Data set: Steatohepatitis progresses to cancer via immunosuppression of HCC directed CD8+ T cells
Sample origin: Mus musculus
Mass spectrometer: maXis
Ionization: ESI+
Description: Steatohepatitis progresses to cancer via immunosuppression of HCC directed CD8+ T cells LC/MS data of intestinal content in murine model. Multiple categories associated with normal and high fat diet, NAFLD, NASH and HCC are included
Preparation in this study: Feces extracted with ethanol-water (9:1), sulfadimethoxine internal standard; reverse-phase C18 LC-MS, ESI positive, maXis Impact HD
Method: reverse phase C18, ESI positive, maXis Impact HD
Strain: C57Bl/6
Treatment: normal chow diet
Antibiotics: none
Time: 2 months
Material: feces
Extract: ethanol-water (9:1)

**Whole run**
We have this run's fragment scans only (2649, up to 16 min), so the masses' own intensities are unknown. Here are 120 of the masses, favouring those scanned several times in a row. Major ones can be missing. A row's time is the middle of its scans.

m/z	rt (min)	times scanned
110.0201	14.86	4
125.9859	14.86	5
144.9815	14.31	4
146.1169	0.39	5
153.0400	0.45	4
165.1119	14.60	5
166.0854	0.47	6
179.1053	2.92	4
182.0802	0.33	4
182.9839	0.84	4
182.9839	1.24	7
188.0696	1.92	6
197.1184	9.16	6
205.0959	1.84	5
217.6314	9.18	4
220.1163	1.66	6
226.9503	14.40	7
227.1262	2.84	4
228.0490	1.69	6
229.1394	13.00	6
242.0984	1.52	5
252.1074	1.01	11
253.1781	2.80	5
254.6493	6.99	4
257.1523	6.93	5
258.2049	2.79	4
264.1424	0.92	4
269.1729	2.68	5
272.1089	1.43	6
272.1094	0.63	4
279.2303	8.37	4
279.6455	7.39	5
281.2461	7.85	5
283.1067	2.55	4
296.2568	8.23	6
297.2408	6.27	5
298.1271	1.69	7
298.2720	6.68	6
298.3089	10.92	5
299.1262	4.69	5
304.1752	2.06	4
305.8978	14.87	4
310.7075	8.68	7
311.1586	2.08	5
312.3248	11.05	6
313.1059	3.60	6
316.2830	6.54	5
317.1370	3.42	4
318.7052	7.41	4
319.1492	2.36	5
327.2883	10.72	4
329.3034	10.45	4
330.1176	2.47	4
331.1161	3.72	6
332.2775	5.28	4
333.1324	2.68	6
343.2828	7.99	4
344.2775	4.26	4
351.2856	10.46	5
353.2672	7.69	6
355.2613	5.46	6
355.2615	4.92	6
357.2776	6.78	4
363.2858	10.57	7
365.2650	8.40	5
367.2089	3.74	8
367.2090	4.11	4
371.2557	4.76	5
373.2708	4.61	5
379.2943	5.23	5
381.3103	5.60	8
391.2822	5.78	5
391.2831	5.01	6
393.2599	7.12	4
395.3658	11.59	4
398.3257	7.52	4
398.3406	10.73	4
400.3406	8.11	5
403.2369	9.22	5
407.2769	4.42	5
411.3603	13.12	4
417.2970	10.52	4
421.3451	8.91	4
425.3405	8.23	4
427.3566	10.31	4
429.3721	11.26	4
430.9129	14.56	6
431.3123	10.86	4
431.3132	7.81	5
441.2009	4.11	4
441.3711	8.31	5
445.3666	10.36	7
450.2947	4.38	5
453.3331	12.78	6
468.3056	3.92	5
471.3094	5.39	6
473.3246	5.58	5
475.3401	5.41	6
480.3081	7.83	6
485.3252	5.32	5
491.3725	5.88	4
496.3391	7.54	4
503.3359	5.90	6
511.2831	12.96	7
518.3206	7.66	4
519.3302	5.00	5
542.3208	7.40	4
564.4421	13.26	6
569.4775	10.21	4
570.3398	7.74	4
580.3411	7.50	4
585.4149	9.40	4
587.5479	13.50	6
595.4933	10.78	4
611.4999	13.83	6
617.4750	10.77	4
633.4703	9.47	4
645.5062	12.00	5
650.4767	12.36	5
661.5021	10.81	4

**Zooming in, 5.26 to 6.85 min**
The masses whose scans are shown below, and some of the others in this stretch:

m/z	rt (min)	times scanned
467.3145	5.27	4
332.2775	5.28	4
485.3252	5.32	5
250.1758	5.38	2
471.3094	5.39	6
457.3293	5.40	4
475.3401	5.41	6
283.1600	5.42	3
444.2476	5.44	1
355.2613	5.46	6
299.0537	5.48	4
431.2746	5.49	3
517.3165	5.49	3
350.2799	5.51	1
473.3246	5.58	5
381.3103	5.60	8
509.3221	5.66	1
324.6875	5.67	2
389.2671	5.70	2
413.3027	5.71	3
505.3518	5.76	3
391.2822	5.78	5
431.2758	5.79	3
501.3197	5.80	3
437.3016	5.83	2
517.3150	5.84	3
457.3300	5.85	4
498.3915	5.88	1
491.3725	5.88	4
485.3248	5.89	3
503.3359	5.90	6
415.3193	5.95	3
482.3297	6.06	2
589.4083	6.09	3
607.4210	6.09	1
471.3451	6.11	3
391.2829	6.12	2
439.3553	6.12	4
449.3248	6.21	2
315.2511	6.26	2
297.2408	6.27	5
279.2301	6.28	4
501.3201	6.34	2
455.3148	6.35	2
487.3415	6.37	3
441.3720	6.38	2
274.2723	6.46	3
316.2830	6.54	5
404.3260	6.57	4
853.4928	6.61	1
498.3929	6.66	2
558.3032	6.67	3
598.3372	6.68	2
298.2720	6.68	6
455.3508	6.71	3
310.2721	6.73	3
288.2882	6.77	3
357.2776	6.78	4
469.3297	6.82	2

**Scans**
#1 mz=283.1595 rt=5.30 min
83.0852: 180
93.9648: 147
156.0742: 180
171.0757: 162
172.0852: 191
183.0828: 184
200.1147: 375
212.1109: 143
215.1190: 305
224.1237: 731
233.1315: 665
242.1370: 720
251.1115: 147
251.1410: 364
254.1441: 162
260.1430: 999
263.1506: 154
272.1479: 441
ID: Tentative composition C12H24N2NaO4+. This scan alone may not settle the call. Some main peaks are unassigned, so the spectrum may be mixed.

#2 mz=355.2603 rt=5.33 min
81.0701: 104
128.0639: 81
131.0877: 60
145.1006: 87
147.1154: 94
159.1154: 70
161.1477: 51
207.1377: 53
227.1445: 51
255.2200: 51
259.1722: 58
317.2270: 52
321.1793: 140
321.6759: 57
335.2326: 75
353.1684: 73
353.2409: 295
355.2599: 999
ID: Composition C24H35O2+; not identified further. This scan alone may not settle the call.

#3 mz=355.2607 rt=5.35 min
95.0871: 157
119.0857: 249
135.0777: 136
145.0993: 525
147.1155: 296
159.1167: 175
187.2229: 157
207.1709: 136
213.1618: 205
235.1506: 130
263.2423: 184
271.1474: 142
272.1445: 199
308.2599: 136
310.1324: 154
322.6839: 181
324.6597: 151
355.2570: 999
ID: By mass alone: 159.1167 C12H15+, 119.0857 C9H11+.

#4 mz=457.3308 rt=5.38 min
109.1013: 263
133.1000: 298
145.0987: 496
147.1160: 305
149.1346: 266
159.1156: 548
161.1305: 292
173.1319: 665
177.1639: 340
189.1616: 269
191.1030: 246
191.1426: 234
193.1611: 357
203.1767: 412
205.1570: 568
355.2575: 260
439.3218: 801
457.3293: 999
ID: Tentative composition C29H45O4+.
Peak assignments:
  m/z 109.1013 C8H13+
  m/z 133.1000 C10H13+
  m/z 147.1160 C11H15+
  m/z 159.1156 C12H15+
  m/z 161.1305 C12H17+
  m/z 173.1319 C13H17+
  m/z 177.1639 C13H21+
  m/z 189.1616 C14H21+
  m/z 191.1426 C13H19O+
  m/z 203.1767 C15H23+
  m/z 205.1570 C14H21O+
  m/z 439.3218 C29H43O3+ (H2O lost)
  m/z 457.3293 C29H45O4+ (precursor)

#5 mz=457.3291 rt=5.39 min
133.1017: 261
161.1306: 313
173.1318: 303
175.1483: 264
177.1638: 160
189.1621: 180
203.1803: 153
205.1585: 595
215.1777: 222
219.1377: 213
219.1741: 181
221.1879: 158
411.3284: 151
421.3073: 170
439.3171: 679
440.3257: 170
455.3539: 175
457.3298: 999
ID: C29H45O4+; most likely C29H44O4 as [M+H]+. No structure assigned.
Peak assignments:
  m/z 133.1017 C10H13+
  m/z 161.1306 C12H17+
  m/z 173.1318 C13H17+
  m/z 175.1483 C13H19+
  m/z 177.1638 C13H21+
  m/z 189.1621 C14H21+
  m/z 203.1803 C15H23+
  m/z 205.1585 C14H21O+
  m/z 215.1777 C16H23+
  m/z 219.1377 C14H19O2+
  m/z 219.1741 C15H23O+
  m/z 221.1879 C15H25O+
  m/z 421.3073 C29H41O2+ (2 H2O lost)
  m/z 439.3171 C29H43O3+ (H2O lost)
  m/z 457.3298 C29H45O4+ (precursor)

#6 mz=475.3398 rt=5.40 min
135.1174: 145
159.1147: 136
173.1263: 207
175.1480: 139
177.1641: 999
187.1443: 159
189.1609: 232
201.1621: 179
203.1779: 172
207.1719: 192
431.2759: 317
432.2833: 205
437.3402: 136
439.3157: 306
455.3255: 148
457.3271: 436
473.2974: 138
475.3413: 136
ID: Tentative composition C29H47O5+.
Peak assignments:
  m/z 135.1174 C10H15+
  m/z 159.1147 C12H15+
  m/z 175.1480 C13H19+
  m/z 177.1641 C13H21+
  m/z 189.1609 C14H21+
  m/z 201.1621 C15H21+
  m/z 203.1779 C15H23+
  m/z 207.1719 C14H23O+
  m/z 431.2759 C26H39O5+ (C3H8 lost)
  m/z 439.3157 C29H43O3+ (2 H2O lost)
  m/z 457.3271 C29H45O4+ (H2O lost)
  m/z 475.3413 C29H47O5+ (precursor)

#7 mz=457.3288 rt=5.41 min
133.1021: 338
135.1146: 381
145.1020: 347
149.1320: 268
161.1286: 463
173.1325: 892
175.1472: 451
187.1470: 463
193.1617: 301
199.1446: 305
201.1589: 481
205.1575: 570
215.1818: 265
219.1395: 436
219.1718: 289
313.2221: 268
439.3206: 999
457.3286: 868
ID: C29H45O4+; most likely C29H44O4 as [M+H]+. No structure assigned.
Peak assignments:
  m/z 133.1021 C10H13+
  m/z 135.1146 C10H15+
  m/z 145.1020 C11H13+
  m/z 149.1320 C11H17+
  m/z 173.1325 C13H17+
  m/z 175.1472 C13H19+
  m/z 187.1470 C14H19+
  m/z 205.1575 C14H21O+
  m/z 219.1718 C15H23O+
  m/z 439.3206 C29H43O3+ (H2O lost)
  m/z 457.3286 C29H45O4+ (precursor)

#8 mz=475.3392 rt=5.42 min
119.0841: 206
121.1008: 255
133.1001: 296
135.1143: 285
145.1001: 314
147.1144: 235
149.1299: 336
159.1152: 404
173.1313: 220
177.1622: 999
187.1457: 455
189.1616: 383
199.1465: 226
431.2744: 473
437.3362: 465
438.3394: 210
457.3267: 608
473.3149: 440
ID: Tentative composition C29H47O5+.
Peak assignments:
  m/z 119.0841 C9H11+
  m/z 121.1008 C9H13+
  m/z 133.1001 C10H13+
  m/z 145.1001 C11H13+
  m/z 159.1152 C12H15+
  m/z 173.1313 C13H17+
  m/z 177.1622 C13H21+
  m/z 187.1457 C14H19+
  m/z 189.1616 C14H21+
  m/z 199.1465 C15H19+
  m/z 431.2744 C26H39O5+ (C3H8 lost)
  m/z 457.3267 C29H45O4+ (H2O lost)

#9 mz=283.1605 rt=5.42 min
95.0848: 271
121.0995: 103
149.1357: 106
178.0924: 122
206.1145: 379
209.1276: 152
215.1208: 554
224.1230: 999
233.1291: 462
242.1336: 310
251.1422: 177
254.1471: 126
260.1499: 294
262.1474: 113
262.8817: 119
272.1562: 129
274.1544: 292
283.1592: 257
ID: Tentative composition C12H24N2NaO4+. This scan alone may not settle the call.

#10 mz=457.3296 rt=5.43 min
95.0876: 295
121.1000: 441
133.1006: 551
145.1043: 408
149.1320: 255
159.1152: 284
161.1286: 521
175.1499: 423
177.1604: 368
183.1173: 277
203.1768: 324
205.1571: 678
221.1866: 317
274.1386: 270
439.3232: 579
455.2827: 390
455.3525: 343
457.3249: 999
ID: Composition C29H45O4+; not identified further.

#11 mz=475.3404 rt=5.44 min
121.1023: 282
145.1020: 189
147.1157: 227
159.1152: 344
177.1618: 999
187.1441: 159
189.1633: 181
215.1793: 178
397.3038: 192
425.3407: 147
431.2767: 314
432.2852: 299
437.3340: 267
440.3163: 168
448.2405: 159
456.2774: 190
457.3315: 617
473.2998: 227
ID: Tentative composition C29H47O5+.
Peak assignments:
  m/z 145.1020 C11H13+
  m/z 147.1157 C11H15+
  m/z 159.1152 C12H15+
  m/z 177.1618 C13H21+
  m/z 189.1633 C14H21+
  m/z 215.1793 C16H23+
  m/z 431.2767 C26H39O5+ (C3H8 lost)
  m/z 457.3315 C29H45O4+ (H2O lost)

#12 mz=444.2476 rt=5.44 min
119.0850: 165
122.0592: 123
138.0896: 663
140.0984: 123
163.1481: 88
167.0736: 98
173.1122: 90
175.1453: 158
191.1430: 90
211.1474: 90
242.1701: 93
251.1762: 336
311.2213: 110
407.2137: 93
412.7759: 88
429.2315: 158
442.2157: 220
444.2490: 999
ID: By mass alone: 163.1481 C12H19+, 119.0850 C9H11+.

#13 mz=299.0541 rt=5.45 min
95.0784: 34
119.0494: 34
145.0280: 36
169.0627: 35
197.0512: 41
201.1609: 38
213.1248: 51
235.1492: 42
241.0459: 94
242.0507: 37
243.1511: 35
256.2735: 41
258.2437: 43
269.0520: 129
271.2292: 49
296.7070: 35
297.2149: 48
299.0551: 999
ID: Tentative composition C16H11O6+. This scan alone may not settle the call.

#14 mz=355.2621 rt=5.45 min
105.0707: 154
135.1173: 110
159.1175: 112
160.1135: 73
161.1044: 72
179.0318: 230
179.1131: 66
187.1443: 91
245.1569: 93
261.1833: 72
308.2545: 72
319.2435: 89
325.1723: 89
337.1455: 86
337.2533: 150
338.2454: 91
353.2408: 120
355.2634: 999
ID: Tentative composition C24H35O2+.

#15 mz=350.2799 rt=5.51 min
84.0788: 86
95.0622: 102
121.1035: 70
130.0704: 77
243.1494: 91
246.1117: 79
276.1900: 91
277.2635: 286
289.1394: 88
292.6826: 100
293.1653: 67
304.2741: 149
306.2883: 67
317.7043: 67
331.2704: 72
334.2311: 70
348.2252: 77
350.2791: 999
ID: Neutral losses: CO2 to 306.2883, CH2O2 to 304.2741. By mass alone: 84.0788 C5H10N+. Commonly read as 84.0788 (lysine or pipecolate immonium), though other structures fit.

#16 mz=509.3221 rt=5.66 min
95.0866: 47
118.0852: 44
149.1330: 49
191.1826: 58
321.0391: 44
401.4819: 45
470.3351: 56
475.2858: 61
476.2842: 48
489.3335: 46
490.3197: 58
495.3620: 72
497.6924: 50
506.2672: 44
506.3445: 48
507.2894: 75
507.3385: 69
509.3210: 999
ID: Composition C30H46NaO5+; not identified further. This ion alone may not settle the call.

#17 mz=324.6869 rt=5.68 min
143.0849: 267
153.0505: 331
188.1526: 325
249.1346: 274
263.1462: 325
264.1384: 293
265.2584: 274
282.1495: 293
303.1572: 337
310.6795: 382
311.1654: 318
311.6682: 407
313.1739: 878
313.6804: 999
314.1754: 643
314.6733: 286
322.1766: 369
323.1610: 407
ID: No annotation.

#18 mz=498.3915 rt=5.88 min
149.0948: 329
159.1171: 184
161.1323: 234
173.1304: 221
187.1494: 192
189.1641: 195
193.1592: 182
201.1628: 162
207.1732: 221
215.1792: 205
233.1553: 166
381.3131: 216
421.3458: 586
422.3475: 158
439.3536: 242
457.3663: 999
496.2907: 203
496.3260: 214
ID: Tentative composition C32H52NO3+.
Peak assignments:
  m/z 149.0948 C10H13O+
  m/z 159.1171 C12H15+
  m/z 161.1323 C12H17+
  m/z 173.1304 C13H17+
  m/z 189.1641 C14H21+
  m/z 193.1592 C13H21O+
  m/z 201.1628 C15H21+
  m/z 207.1732 C14H23O+
  m/z 215.1792 C16H23+
  m/z 381.3131 C27H41O+
  m/z 421.3458 C30H45O+ (C2H7NO2 lost)
  m/z 439.3536 C30H47O2+ (C2H5NO lost)
  m/z 457.3663 C30H49O3+ (C2H3N lost)

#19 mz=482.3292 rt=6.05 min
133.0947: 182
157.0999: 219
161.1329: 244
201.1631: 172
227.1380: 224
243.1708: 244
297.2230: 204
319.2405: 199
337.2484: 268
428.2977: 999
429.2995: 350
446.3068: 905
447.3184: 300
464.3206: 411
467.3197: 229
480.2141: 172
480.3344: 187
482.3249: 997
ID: Tentatively CSCCNC(=O)CCC(C)C1CCC2C3C(O)CC4CC(O)CCC4(C)C3CC(O)C12C or a related isomer (C27H47NO4S, [M+H]+). Likely class: Steroids and steroid derivatives. This scan alone may not settle the call.
Peak assignments:
  m/z 157.0999 C12H13+
  m/z 161.1329 C12H17+
  m/z 201.1631 C15H21+
  m/z 243.1708 C17H23O+
  m/z 297.2230 C18H33OS+
  m/z 319.2405 C24H31+
  m/z 337.2484 C24H33O+
  m/z 428.2977 C27H42NOS+ (3 H2O lost)
  m/z 446.3068 C27H44NO2S+ (2 H2O lost)
  m/z 464.3206 C27H46NO3S+ (H2O lost)
  m/z 482.3249 C27H48NO4S+ (precursor)
Candidates for C27H47NO4S [M+H]+, with the chance of each:
  CSCCNC(=O)CCC(C)C1CCC2C3C(O)CC4CC(O)CCC4(C)C3CC(O)C12C: 0.33
  CSCCNC(=O)CCC(C)C1CCC2C3C(O)C(O)C4CC(O)CCC4(C)C3CCC12C: 0.10
  not listed: 0.57

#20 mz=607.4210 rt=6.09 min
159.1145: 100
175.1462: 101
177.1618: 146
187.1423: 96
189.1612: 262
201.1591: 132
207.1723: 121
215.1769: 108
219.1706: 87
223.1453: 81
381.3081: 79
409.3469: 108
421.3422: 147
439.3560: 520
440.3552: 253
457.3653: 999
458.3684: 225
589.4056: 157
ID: C35H59O8+; most likely C35H58O8 as [M+H]+. No structure assigned.
Peak assignments:
  m/z 159.1145 C12H15+
  m/z 175.1462 C13H19+
  m/z 177.1618 C13H21+
  m/z 189.1612 C14H21+
  m/z 207.1723 C14H23O+
  m/z 215.1769 C16H23+
  m/z 223.1453 C17H19+
  m/z 409.3469 C29H45O+
  m/z 439.3560 C30H47O2+
  m/z 457.3653 C30H49O3+
  m/z 589.4056 C35H57O7+ (H2O lost)

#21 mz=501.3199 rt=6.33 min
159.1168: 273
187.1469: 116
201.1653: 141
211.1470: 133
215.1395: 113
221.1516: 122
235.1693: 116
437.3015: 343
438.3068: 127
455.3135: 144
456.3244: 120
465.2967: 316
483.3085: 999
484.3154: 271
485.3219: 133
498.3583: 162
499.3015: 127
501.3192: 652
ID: Composition C30H45O6+; not identified further.
Peak assignments:
  m/z 159.1168 C12H15+
  m/z 187.1469 C14H19+
  m/z 211.1470 C16H19+
  m/z 221.1516 C14H21O2+
  m/z 235.1693 C15H23O2+
  m/z 437.3015 C29H41O3+ (CH2O2 + H2O lost)
  m/z 455.3135 C29H43O4+ (CH2O2 lost)
  m/z 465.2967 C30H41O4+ (2 H2O lost)
  m/z 483.3085 C30H43O5+ (H2O lost)
  m/z 501.3192 C30H45O6+ (precursor)

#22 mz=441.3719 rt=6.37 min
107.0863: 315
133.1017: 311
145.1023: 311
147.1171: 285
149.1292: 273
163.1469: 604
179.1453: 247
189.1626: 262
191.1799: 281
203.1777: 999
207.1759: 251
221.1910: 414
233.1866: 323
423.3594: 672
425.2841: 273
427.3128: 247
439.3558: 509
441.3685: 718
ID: Composition C30H49O2+; not identified further.
Peak assignments:
  m/z 107.0863 C8H11+
  m/z 133.1017 C10H13+
  m/z 147.1171 C11H15+
  m/z 163.1469 C12H19+
  m/z 189.1626 C14H21+
  m/z 191.1799 C14H23+
  m/z 203.1777 C15H23+
  m/z 221.1910 C15H25O+
  m/z 233.1866 C16H25O+
  m/z 423.3594 C30H47O+ (H2O lost)
  m/z 441.3685 C30H49O2+ (precursor)

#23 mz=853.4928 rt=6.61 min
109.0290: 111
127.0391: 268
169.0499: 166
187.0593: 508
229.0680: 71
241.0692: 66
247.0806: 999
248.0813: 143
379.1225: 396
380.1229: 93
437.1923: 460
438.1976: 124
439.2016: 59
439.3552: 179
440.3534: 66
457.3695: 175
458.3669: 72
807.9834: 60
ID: C45H73O15+; most likely C45H72O15 as [M+H]+. No structure assigned.
Peak assignments:
  m/z 109.0290 C6H5O2+
  m/z 127.0391 C6H7O3+
  m/z 169.0499 C8H9O4+
  m/z 187.0593 C8H11O5+
  m/z 229.0680 C10H13O6+
  m/z 241.0692 C11H13O6+
  m/z 247.0806 C10H15O7+
  m/z 379.1225 C15H23O11+
  m/z 437.1923 C26H29O6+
  m/z 439.3552 C30H47O2+
  m/z 457.3695 C30H49O3+

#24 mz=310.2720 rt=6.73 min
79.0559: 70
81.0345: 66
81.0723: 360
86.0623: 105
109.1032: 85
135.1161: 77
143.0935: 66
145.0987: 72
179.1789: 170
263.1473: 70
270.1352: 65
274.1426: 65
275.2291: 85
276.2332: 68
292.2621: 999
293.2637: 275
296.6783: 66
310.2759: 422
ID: Composition C19H36NO2+; not identified further.
Peak assignments:
  m/z 81.0345 C5H5O+
  m/z 135.1161 C10H15+
  m/z 179.1789 C13H23+
  m/z 276.2332 C18H30NO+
  m/z 292.2621 C19H34NO+ (H2O lost)
  m/z 310.2759 C19H36NO2+ (precursor)

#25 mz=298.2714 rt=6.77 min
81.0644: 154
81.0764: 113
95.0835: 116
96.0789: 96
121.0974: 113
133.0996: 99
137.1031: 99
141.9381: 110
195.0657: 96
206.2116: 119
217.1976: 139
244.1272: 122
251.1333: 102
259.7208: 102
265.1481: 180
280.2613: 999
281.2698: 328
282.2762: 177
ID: Tentative composition C18H36NO2+.
Peak assignments:
  m/z 95.0835 C7H11+
  m/z 96.0789 C6H10N+
  m/z 133.0996 C10H13+
  m/z 280.2613 C18H34NO+ (H2O lost)

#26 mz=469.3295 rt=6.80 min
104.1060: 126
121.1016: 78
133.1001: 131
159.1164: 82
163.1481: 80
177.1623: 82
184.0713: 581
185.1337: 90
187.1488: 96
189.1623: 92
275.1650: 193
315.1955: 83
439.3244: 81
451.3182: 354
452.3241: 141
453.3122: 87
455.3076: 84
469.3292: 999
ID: Neutral losses: H2O to 451.3182. By mass alone: 163.1481 C12H19+, 159.1164 C12H15+, 121.1016 C9H13+, 104.1060 C5H14NO+. Commonly read as 104.1060 (choline), though other structures fit.

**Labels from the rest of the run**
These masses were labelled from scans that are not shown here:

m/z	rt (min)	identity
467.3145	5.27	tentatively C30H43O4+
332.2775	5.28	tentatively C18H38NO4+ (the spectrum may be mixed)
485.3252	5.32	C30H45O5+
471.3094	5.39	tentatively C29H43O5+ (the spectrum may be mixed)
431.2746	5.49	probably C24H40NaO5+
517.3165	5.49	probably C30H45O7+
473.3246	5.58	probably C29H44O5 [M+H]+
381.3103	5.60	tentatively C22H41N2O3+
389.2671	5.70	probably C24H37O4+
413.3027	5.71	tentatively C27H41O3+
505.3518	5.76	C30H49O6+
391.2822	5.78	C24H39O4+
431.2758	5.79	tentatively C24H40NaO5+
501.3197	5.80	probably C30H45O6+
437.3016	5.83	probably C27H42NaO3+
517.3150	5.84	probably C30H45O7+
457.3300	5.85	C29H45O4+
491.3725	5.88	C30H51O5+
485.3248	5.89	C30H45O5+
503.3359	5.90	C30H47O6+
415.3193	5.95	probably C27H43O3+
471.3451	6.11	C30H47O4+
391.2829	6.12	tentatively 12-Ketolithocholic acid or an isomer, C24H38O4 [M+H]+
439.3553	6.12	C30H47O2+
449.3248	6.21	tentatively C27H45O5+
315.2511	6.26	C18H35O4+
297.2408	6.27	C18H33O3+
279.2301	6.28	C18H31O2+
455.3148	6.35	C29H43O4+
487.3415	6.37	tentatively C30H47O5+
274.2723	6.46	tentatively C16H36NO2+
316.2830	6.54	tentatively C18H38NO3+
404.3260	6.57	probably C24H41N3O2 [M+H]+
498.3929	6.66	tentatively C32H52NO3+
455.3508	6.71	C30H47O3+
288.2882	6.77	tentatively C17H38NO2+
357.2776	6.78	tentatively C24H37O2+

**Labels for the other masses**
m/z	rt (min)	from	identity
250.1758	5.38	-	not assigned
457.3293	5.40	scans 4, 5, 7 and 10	probably C29H44O4 [M+H]+
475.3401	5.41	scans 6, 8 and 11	tentatively C29H47O5+
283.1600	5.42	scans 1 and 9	tentatively C12H24N2NaO4+ (the spectrum may be mixed)
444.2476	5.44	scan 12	not assigned
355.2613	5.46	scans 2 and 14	probably C24H35O2+
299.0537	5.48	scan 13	tentatively C16H11O6+
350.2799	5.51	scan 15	not assigned
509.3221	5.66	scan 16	probably C30H46NaO5+
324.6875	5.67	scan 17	not assigned
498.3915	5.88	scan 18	tentatively C32H52NO3+
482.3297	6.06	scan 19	tentatively CSCCNC(=O)CCC(C)C1CCC2C3C(O)CC4CC(O)CCC4(C)C3CC(O)C12C or an isomer, C27H47NO4S [M+H]+
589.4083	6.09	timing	probably [M+H-H2O]+ of the molecule that gives 607.4210 (C35H58O8)
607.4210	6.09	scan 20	probably C35H58O8 [M+H]+
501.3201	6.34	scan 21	C30H45O6+
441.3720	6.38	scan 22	C30H49O2+
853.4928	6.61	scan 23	probably C45H72O15 [M+H]+
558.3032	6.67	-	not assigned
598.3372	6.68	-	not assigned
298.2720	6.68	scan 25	tentatively C18H36NO2+
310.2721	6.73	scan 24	C19H36NO2+
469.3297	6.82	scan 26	not assigned

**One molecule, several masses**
- At 6.09 min, 2 masses probably come from one molecule, C35H58O8: 607.4210 [M+H]+ and 589.4083 [M+H-H2O]+.